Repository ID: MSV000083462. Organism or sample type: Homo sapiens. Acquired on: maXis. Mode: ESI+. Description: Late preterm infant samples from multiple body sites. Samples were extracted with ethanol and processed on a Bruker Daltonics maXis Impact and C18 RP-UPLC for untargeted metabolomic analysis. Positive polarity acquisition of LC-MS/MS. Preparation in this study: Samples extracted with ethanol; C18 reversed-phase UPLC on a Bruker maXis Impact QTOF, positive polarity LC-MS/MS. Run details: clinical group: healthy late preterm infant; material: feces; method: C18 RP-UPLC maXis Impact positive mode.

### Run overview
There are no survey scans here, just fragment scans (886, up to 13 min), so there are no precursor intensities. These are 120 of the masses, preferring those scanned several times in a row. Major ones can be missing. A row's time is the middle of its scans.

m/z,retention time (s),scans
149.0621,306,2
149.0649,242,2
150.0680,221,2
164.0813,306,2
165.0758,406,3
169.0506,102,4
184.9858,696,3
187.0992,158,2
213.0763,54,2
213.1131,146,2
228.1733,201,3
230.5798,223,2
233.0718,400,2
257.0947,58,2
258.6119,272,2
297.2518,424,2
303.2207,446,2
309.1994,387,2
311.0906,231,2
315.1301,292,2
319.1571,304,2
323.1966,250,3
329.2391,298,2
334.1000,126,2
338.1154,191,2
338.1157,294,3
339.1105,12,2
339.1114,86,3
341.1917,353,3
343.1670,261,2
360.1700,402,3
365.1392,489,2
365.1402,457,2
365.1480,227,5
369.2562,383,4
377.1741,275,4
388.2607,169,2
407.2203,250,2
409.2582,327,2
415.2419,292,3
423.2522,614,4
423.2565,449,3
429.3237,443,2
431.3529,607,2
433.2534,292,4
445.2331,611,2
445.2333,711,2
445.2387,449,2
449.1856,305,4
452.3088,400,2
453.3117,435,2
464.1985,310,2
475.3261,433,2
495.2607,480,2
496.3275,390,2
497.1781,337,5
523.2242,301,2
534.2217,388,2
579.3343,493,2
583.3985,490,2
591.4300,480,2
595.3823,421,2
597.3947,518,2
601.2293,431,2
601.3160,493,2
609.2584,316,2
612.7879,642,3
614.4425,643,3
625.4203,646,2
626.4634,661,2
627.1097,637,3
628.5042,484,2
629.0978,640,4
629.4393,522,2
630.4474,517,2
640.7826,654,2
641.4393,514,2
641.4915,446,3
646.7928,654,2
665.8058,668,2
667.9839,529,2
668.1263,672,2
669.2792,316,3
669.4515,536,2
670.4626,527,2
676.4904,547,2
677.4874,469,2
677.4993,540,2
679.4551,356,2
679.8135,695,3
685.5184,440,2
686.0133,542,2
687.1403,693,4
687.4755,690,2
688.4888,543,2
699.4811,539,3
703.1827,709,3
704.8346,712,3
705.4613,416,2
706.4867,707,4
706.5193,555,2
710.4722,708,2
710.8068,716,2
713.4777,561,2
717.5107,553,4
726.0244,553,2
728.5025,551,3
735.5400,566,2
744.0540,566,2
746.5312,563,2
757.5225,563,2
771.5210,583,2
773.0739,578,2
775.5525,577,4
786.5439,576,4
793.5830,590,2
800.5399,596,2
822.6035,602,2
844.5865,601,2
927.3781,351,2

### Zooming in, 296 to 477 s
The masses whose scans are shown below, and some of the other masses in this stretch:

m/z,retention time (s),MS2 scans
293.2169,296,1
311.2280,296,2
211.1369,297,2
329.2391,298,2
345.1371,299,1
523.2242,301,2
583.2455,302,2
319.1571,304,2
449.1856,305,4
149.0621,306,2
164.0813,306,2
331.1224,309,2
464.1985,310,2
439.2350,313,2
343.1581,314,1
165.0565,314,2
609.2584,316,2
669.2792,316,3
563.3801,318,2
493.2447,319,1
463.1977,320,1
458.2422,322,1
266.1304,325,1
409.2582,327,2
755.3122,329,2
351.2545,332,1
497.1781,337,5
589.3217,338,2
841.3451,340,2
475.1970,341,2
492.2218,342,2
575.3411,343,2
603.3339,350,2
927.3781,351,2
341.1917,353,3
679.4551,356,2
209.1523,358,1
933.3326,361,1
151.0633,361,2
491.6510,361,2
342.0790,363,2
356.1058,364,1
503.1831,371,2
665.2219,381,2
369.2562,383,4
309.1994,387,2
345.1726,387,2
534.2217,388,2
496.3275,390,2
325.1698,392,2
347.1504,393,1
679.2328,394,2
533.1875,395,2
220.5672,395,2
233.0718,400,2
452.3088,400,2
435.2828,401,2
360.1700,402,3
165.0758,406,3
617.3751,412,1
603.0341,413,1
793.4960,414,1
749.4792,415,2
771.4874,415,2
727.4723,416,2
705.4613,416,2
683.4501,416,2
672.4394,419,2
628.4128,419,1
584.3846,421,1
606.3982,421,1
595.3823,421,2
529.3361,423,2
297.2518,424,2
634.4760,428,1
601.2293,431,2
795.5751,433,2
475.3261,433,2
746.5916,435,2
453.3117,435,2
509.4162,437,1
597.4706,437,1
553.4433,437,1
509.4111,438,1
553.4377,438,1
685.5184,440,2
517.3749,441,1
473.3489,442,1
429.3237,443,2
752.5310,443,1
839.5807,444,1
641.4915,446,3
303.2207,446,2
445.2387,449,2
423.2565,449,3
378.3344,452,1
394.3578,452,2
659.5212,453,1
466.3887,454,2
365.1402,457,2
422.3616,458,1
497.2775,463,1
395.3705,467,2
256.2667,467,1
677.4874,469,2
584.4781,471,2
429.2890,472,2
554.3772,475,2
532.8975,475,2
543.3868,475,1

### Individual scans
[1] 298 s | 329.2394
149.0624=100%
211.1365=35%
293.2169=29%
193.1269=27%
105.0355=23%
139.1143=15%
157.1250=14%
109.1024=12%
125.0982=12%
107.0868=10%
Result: Mass differences fit 2 H2O to 293.2169. By mass alone: 125.0982 C8H13O+, 109.1024 C8H13+, 107.0868 C8H11+.

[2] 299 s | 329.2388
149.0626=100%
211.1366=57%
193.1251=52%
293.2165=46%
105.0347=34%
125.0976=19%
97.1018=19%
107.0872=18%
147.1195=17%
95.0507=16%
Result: Mass differences fit 2 H2O to 293.2165. By mass alone: 107.0872 C8H11+, 97.1018 C7H13+.

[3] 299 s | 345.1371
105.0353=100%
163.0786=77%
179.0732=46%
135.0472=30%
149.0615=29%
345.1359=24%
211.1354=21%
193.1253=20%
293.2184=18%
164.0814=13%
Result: No annotation.

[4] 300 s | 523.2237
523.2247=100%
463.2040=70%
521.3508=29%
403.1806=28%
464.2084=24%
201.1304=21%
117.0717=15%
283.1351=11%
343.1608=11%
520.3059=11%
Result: Mass differences fit C2H4O2 to 463.2040, C6H12O6 to 343.1608.

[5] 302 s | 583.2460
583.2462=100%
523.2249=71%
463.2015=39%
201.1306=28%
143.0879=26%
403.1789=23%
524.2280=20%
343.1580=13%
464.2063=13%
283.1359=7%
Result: Candidate ion formulas, none certain: C26H39N4O9S+ 0.28. Mass differences fit C2H4O2 to 523.2249, C6H12O6 to 403.1789.

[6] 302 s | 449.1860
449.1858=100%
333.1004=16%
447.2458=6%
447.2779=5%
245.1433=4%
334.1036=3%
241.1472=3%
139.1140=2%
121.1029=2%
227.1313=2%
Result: By mass alone: 121.1029 C9H13+.

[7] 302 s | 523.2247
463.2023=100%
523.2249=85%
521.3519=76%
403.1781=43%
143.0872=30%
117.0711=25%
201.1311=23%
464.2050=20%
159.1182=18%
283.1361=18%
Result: Mass differences fit C2H4O2 to 463.2023.

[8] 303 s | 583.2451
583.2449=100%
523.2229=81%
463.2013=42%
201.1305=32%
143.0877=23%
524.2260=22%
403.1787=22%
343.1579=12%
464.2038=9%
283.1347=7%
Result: Ion formula probably C28H39O13+. A better scan would help confirm this. Confidence 0.68.
Peak assignments: 583.2449 C28H39O13+ precursor; 523.2229 C26H35O11+ (C2H4O2 lost); 463.2013 C24H31O9+; 403.1787 C22H27O7+; 283.1347 C18H19O3+

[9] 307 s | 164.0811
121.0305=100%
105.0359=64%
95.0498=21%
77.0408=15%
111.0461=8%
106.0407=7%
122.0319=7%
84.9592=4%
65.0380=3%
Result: Ion formula probably C8H10N3O+. Much of the strong signal is not assigned to this ion.

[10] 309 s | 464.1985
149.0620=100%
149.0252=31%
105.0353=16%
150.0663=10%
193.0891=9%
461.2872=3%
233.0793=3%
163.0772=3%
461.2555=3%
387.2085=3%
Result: Likely formula C23H26O9 ([M+NH4]+, ion C23H30NO9+). Much of the strong signal is not assigned to this ion.

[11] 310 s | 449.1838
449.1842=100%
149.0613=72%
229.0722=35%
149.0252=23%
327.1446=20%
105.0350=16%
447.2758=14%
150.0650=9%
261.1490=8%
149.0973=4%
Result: Ion formula probably C21H30NaO9+. Confidence 0.51.
Peak assignments: 449.1842 C21H30NaO9+ precursor; 229.0722 C10H13O6+; 149.0973 C10H13O+; 149.0613 C9H9O2+; 149.0252 C8H5O3+; 105.0350 C7H5O+

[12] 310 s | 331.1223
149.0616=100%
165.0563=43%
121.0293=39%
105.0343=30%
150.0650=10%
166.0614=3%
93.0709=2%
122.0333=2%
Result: Likely formula C18H18O6 ([M+H]+, ion C18H19O6+). Confidence 0.89. Class: Benzene and substituted derivatives. A better scan would help confirm this.
Structure candidates for C18H18O6 [M+H]+, most likely first: O=C(OCCOCCOC(=O)c1ccc(O)cc1)c1ccccc1 (in silico) 14%; O=C(OCCOCCOC(=O)c1ccccc1O)c1ccccc1 (in silico) 5%; not listed 81%
Peak assignments: 165.0563 C9H9O3+; 149.0616 C9H9O2+; 121.0293 C7H5O2+; 105.0343 C7H5O+

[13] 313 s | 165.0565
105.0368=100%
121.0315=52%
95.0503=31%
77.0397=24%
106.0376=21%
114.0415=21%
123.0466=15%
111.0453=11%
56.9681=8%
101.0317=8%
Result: Ion formula probably C9H9O3+. A better scan would help confirm this. Much of the strong signal is not assigned to this ion.

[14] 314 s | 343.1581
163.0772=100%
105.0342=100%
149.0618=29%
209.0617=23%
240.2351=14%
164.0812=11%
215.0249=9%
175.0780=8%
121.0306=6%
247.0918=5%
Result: [M+H]+ of C20H22O5; a weak lead is Di(propylene glycol) dibenzoate, CC(COCC(C)OC(=O)c1ccccc1)OC(=O)c1ccccc1 or something close to it. A better scan would help confirm this. Confidence 0.70.
Structure candidates for C20H22O5 [M+H]+, most likely first: Di(propylene glycol) dibenzoate, CC(COCC(C)OC(=O)c1ccccc1)OC(=O)c1ccccc1 36%; 3-(3-benzoyloxypropoxy)propyl benzoate, O=C(OCCCOCCCOC(=O)c1ccccc1)c1ccccc1 11%; 2-(2-benzoyloxypropoxy)propyl benzoate, CC(COC(=O)c1ccccc1)OCC(C)OC(=O)c1ccccc1 11%; 2-(1-benzoyloxypropan-2-yloxy)propyl benzoate, CC(COC(=O)c1ccccc1)OC(C)COC(=O)c1ccccc1 5%; not listed 37%
Peak assignments: 209.0617 C14H9O2+; 163.0772 C10H11O2+; 149.0618 C9H9O2+; 105.0342 C7H5O+

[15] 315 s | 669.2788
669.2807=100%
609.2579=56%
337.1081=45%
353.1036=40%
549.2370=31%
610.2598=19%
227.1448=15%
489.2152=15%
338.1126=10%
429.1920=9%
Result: Ion formula probably C30H46NaO15+. Confidence 0.69.
Peak assignments: 669.2807 C30H46NaO15+ precursor; 429.1920 C22H30NaO7+; 227.1448 C16H19O+

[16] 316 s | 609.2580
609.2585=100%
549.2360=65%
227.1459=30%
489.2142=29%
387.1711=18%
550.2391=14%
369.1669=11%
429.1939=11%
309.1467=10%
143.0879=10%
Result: Likely formula C28H42O13 ([M+Na]+, ion C28H42NaO13+). A better scan would help confirm this. Confidence 0.90.
Peak assignments: 609.2585 C28H42NaO13+ precursor; 369.1669 C20H26NaO5+; 227.1459 C16H19O+

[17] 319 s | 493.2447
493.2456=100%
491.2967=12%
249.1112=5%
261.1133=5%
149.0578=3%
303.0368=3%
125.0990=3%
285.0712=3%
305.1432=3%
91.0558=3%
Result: Ion formula probably C24H38NaO9+. A better scan would help confirm this.

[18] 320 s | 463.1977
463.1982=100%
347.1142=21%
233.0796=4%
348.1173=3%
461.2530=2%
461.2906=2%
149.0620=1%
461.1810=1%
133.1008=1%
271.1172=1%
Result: Ion formula probably C22H32NaO9+. Confidence 0.62.
Peak assignments: 463.1982 C22H32NaO9+ precursor; 347.1142 C16H20NaO7+

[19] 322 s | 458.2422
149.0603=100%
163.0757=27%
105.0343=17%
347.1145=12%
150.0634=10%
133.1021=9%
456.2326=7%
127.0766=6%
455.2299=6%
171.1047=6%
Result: Likely formula C22H32O9 ([M+NH4]+, ion C22H36NO9+). A better scan would help confirm this. Confidence 0.72.
Peak assignments: 163.0757 C10H11O2+; 149.0603 C9H9O2+; 133.1021 C10H13+; 127.0766 C7H11O2+; 105.0343 C7H5O+

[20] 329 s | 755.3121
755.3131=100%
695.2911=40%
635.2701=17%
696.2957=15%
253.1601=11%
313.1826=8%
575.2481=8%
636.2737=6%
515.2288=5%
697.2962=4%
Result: Ion formula probably C34H52NaO17+. Confidence 0.67.
Peak assignments: 755.3131 C34H52NaO17+ precursor; 575.2481 C28H40NaO11+; 253.1601 C18H21O+

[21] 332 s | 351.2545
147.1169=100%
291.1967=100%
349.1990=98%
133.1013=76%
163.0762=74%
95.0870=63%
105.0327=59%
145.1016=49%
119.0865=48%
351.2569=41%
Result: Ion formula probably C21H35O4+. Confidence 0.86.
Structure candidates, most likely first: Tetrahydrocorticosterone, CC12CC(O)C3C(CCC4CC(O)CCC43C)C1CCC2C(=O)CO as [M+H]+ 15%; C=CC1(CO)CCC2C(C)(CCC3C(C)(C(=O)OC)CCCC23C)O1 as [M+H]+ 4%; Beta-Cortol, CC12CCC(O)CC1CCC1C2C(O)CC2(C)C1CCC2(O)C(O)CO as [M+H-H2O]+ 4%; not listed 77%
Peak assignments: 351.2569 C21H35O4+ precursor; 291.1967 C18H27O3+ (C3H8O lost); 163.0762 C10H11O2+; 147.1169 C11H15+; 145.1016 C11H13+; 133.1013 C10H13+; 119.0865 C9H11+; 105.0327 C7H5O+; 95.0870 C7H11+

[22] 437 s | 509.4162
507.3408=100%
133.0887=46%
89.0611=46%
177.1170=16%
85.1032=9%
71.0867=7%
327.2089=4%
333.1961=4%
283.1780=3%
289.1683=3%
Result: By mass alone: 89.0611 C4H9O2+, 85.1032 C6H13+, 71.0867 C5H11+. Commonly read as 89.0611 (polyethylene glycol unit), though other structures fit.

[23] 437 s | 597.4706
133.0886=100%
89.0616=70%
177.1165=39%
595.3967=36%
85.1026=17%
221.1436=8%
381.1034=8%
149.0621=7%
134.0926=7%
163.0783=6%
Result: By mass alone: 89.0616 C4H9O2+, 85.1026 C6H13+. Commonly read as 89.0616 (polyethylene glycol unit), though other structures fit.

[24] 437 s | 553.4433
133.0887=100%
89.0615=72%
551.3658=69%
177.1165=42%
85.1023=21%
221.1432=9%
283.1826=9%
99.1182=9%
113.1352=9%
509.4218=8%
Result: Ion formula probably C28H61N2O8+. This ion alone may not settle the call. Confidence 0.87.
Peak assignments: 509.4218 C26H57N2O7+ (C2H4O lost); 99.1182 C7H15+; 85.1023 C6H13+

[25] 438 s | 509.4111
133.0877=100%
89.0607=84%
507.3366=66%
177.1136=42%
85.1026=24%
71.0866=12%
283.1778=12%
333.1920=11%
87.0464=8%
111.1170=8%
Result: Ion formula probably C27H57O8+. Confidence 0.52.
Structure candidates for C27H56O8 [M+H]+, most likely first: CCCCCCCCCCCCCOCCOCCOCCOCCOCCOCCOCCO 21%; CC(C)CCCCCCCCCCOCCOCCOCCOCCOCCOCCOCCO 4%; not listed 75%
Peak assignments: 283.1778 C12H27O7+; 111.1170 C8H15+; 85.1026 C6H13+; 71.0866 C5H11+

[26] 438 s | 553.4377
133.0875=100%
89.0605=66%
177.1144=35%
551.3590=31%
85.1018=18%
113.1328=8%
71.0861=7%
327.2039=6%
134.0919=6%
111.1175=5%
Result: Likely formula C29H60O9 ([M+H]+, ion C29H61O9+). A better scan would help confirm this. Confidence 0.75.
Structure candidates for C29H60O9 [M+H]+, most likely first: CCCCCCCCCCCCCOCCOCCOCCOCCOCCOCCOCCOCCO 17%; not listed 83%
Peak assignments: 327.2039 C14H31O8+; 177.1144 C8H17O4+; 133.0875 C6H13O3+; 113.1328 C8H17+; 111.1175 C8H15+; 89.0605 C4H9O2+; 85.1018 C6H13+; 71.0861 C5H11+

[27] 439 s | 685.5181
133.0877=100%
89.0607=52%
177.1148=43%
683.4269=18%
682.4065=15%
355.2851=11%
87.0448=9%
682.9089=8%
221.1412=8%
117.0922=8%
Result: Likely formula C35H72O12 ([M+H]+, ion C35H73O12+). Confidence 0.89. Class: Organooxygen compounds.
Structure candidates for C35H72O12 [M+H]+, most likely first: CCCCCCCCCCCCCOCCOCCOCCOCCOCCOCCOCCOCCOCCOCCOCCO 42%; CC(C)CCCCCCCCCCOCCOCCOCCOCCOCCOCCOCCOCCOCCOCCOCCO 5%; not listed 53%
Peak assignments: 355.2851 C21H39O4+; 221.1412 C10H21O5+; 133.0877 C6H13O3+; 117.0922 C6H13O2+; 89.0607 C4H9O2+; 87.0448 C4H7O2+

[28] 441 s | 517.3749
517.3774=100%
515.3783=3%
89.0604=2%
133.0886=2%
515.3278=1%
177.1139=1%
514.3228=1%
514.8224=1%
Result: The ion is C26H54NaO8+. This ion alone may not settle the call.

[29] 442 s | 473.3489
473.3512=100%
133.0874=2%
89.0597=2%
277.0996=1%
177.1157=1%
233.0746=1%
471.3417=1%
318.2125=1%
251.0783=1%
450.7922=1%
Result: Ion formula probably C24H50NaO7+. A better scan would help confirm this.

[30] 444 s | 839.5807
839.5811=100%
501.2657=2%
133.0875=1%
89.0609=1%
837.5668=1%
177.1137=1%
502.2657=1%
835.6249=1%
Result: Ion formula probably C41H84NaO15+. A better scan would help confirm this. Confidence 0.67.
Structure candidates for C41H84O15 [M+Na]+, most likely first: CCCCCCCCCCCCCOCCOCCOCCOCCOCCOCCOCCOCCOCCOCCOCCOCCOCCOCCO 29%; CC(C)CCCCCCCCCCOCCOCCOCCOCCOCCOCCOCCOCCOCCOCCOCCOCCOCCOCCO 3%; not listed 68%
Peak assignments: 839.5811 C41H84NaO15+ precursor; 177.1137 C8H17O4+; 133.0875 C6H13O3+; 89.0609 C4H9O2+

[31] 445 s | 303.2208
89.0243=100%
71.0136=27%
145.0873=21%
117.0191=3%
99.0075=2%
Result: Likely formula C16H30O5 ([M+H]+, ion C16H31O5+). A better scan would help confirm this. Confidence 0.79.
Structure candidates for C16H30O5 [M+H]+, most likely first: dibutyl 2-butoxybutanedioate, CCCCOC(=O)CC(OCCCC)C(=O)OCCCC 42%; bis(2-methylpropyl) 2-(2-methylpropoxy)butanedioate, CC(C)COC(=O)CC(OCC(C)C)C(=O)OCC(C)C 7%; not listed 51%
Peak assignments: 145.0873 C7H13O3+; 89.0243 C3H5O3+; 71.0136 C3H3O2+

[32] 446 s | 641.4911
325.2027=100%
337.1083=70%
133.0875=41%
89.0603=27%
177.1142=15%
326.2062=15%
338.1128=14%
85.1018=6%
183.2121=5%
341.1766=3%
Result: Ion formula probably C33H69O11+. A better scan would help confirm this. Confidence 0.79.
Peak assignments: 325.2027 C18H29O5+; 183.2121 C13H27+; 177.1142 C8H17O4+; 133.0875 C6H13O3+; 89.0603 C4H9O2+; 85.1018 C6H13+

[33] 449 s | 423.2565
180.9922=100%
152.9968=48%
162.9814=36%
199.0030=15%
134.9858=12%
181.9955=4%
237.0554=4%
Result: Ion formula probably C20H40O7P+. A better scan would help confirm this. Much of the strong signal is not assigned to this ion.

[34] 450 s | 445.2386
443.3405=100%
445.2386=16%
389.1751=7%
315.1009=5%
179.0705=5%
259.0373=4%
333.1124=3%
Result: Ion formula probably C20H39NaO7P+. Much of the strong signal is not assigned to this ion.

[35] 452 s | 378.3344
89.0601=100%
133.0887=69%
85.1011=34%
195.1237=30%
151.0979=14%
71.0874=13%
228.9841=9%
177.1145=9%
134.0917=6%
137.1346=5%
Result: By mass alone: 89.0601 C4H9O2+, 85.1011 C6H13+, 71.0874 C5H11+. Commonly read as 89.0601 (polyethylene glycol unit), though other structures fit.

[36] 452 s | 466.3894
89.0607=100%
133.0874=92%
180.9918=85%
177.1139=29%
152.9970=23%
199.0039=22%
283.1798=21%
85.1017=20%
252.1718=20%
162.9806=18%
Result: By mass alone: 89.0607 C4H9O2+, 85.1017 C6H13+. Commonly read as 89.0607 (polyethylene glycol unit), though other structures fit.

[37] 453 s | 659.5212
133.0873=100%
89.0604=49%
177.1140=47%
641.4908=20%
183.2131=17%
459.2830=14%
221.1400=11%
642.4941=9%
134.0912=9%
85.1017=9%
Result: Candidate ion formulas, none certain: C36H71N2O8+ 0.35. By mass alone: 89.0604 C4H9O2+, 85.1017 C6H13+. Commonly read as 89.0604 (polyethylene glycol unit), though other structures fit.

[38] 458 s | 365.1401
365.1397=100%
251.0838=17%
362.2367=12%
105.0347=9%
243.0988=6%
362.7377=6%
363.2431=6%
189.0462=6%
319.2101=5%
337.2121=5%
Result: Ion formula probably C20H22NaO5+. A better scan would help confirm this.

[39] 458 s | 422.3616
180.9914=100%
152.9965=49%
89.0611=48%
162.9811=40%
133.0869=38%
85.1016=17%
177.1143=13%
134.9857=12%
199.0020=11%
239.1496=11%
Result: By mass alone: 89.0611 C4H9O2+, 85.1016 C6H13+. Commonly read as 89.0611 (polyethylene glycol unit), though other structures fit.

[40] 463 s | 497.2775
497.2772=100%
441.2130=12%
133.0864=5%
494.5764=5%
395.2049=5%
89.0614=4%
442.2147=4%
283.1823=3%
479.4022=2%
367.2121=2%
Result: Ion formula probably C24H42NaO9+. A better scan would help confirm this. Confidence 0.68.
Peak assignments: 497.2772 C24H42NaO9+ precursor; 441.2130 C20H34NaO9+ (C4H8 lost); 133.0864 C6H13O3+; 89.0614 C4H9O2+

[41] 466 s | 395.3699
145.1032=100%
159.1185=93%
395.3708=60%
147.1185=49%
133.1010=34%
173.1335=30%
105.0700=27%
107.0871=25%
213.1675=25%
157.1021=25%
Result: Likely formula C29H50O2 ([M+H-2H2O]+, ion C29H47+). Confidence 0.89. Class: Steroids and steroid derivatives.
Peak assignments: 395.3708 C29H47+ precursor; 173.1335 C13H17+; 159.1185 C12H15+; 157.1021 C12H13+; 147.1185 C11H15+; 145.1032 C11H13+; 133.1010 C10H13+; 107.0871 C8H11+; 105.0700 C8H9+

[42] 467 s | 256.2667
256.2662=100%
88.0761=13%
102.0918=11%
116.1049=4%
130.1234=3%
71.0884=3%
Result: [M+H]+ of C16H33NO; a weak lead is Palmitamide, CCCCCCCCCCCCCCCC(N)=O or something close to it. Confidence 0.67. Class: Fatty Acyls.
Structure candidates for C16H33NO [M+H]+, most likely first: Palmitamide, CCCCCCCCCCCCCCCC(N)=O 49%; N-methylpentadecanamide, CCCCCCCCCCCCCCC(=O)NC 5%; not listed 46%
Peak assignments: 256.2662 C16H34NO+ precursor; 130.1234 C7H16NO+; 102.0918 C5H12NO+; 88.0761 C4H10NO+

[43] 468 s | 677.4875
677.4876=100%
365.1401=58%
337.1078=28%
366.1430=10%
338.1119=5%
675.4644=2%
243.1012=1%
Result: Ion formula probably C34H70NaO11+. This ion alone may not settle the call.

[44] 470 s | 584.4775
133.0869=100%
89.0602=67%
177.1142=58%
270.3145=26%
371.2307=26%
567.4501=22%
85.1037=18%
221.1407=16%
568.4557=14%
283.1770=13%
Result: Ion formula probably C30H66NO9+. A better scan would help confirm this. Confidence 0.86.
Peak assignments: 567.4501 C30H63O9+ (NH3 lost); 371.2307 C16H35O9+; 283.1770 C12H27O7+; 270.3145 C18H40N+; 221.1407 C10H21O5+; 177.1142 C8H17O4+; 133.0869 C6H13O3+; 89.0602 C4H9O2+

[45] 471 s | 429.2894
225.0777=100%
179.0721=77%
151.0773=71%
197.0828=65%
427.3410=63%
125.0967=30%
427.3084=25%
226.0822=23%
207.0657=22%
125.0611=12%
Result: Ion formula probably C23H41O7+. A better scan would help confirm this. Confidence 0.60.
Peak assignments: 225.0777 C11H13O5+; 207.0657 C11H11O4+; 197.0828 C10H13O4+; 179.0721 C10H11O3+; 151.0773 C9H11O2+; 125.0967 C8H13O+; 125.0611 C7H9O2+

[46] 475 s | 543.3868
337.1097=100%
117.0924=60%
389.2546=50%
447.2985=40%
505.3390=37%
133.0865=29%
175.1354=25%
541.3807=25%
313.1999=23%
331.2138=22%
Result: Not annotated.

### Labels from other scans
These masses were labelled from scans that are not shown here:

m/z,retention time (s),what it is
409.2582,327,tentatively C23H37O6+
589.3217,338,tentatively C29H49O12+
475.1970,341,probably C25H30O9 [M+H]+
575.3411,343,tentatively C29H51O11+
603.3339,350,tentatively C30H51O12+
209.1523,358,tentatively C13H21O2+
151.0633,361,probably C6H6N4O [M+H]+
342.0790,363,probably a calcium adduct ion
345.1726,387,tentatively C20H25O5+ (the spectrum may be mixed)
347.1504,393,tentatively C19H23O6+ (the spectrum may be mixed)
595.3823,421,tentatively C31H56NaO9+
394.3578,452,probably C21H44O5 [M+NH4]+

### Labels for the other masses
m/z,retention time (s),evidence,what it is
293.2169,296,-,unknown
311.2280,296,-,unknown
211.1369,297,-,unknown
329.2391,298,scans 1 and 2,unknown
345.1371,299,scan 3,unknown
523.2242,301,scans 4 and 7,unknown
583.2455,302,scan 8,tentatively C28H39O13+
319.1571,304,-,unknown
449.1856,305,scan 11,tentatively C21H30NaO9+
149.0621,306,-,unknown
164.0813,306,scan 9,tentatively C8H10N3O+ (the spectrum may be mixed)
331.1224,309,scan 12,probably C18H18O6 [M+H]+
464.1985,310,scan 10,probably C23H26O9 [M+NH4]+ (the spectrum may be mixed)
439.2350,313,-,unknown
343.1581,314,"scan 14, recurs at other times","tentatively Di(propylene glycol) dibenzoate or an isomer, C20H22O5 [M+H]+, usually a lab contaminant (perhaps background, or a peak's tail)"
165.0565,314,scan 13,tentatively C9H9O3+ (the spectrum may be mixed)
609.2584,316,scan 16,probably C28H42O13 [M+Na]+
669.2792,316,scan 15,tentatively C30H46NaO15+
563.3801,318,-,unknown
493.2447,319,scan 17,tentatively C24H38NaO9+
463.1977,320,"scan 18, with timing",probably [M+Na]+ of the molecule that gives 458.2422 (C22H32O9)
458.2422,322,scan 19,probably C22H32O9 [M+NH4]+
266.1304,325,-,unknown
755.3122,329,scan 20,tentatively C34H52NaO17+
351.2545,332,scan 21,tentatively C21H35O4+
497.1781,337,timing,probably [M+Na]+ of the molecule that gives 475.1970 (C25H30O9)
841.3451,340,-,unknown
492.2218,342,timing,probably [M+NH4]+ of the molecule that gives 475.1970 (C25H30O9)
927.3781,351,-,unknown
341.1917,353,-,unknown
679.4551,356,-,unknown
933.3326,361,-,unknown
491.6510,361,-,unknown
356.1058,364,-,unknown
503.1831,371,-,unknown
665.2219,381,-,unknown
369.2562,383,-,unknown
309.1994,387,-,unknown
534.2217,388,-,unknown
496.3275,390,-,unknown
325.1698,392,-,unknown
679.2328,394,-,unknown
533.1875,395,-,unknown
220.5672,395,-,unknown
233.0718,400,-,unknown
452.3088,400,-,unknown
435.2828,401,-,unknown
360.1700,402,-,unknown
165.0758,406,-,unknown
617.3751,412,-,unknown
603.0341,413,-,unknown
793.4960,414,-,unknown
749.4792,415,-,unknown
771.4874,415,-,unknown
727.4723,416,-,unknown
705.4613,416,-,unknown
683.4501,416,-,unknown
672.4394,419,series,"likely a PEG-type polymer or detergent, in a series 44.026 Da apart in neutral mass"
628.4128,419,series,"likely a PEG-type polymer or detergent, in a series 44.026 Da apart in neutral mass"
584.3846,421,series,"likely a PEG-type polymer or detergent, in a series 44.026 Da apart in neutral mass"
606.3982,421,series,"likely a PEG-type polymer or detergent, in a series 44.026 Da apart in neutral mass"
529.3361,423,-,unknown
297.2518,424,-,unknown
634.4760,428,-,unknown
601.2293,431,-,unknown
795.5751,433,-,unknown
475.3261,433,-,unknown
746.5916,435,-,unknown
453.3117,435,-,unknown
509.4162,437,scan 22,unknown
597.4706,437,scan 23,unknown
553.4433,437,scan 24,tentatively C28H61N2O8+
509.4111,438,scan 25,tentatively C27H57O8+
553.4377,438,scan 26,probably C29H60O9 [M+H]+
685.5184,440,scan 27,probably C35H72O12 [M+H]+
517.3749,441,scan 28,probably C26H54NaO8+
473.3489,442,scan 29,tentatively C24H50NaO7+
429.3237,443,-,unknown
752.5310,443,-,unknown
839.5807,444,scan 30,tentatively C41H84NaO15+
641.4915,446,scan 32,tentatively C33H69O11+
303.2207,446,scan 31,probably C16H30O5 [M+H]+
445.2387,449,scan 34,tentatively C20H39NaO7P+ (the spectrum may be mixed)
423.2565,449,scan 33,tentatively C20H40O7P+ (the spectrum may be mixed)
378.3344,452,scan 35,unknown
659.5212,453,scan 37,unknown
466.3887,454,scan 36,unknown
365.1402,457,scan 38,tentatively C20H22NaO5+
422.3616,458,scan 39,unknown
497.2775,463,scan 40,tentatively C24H42NaO9+
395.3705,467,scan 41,probably C29H50O2 [M+H-2H2O]+
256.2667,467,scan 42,"tentatively Palmitamide or an isomer, C16H33NO [M+H]+, usually a lab contaminant"
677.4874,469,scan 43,tentatively C34H70NaO11+
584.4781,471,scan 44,"tentatively C30H66NO9+, in a PEG-type series, so probably a contaminant"
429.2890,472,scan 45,tentatively C23H41O7+
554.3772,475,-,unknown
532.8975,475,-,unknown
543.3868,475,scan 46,unknown

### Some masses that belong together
- At 322 s, 2 masses probably come from one molecule, C22H32O9: 458.2422 [M+NH4]+ and 463.1977 [M+Na]+.
- At 341 s, 3 masses probably come from one molecule, C25H30O9: 475.1970 [M+H]+, 497.1781 [M+Na]+ and 492.2218 [M+NH4]+.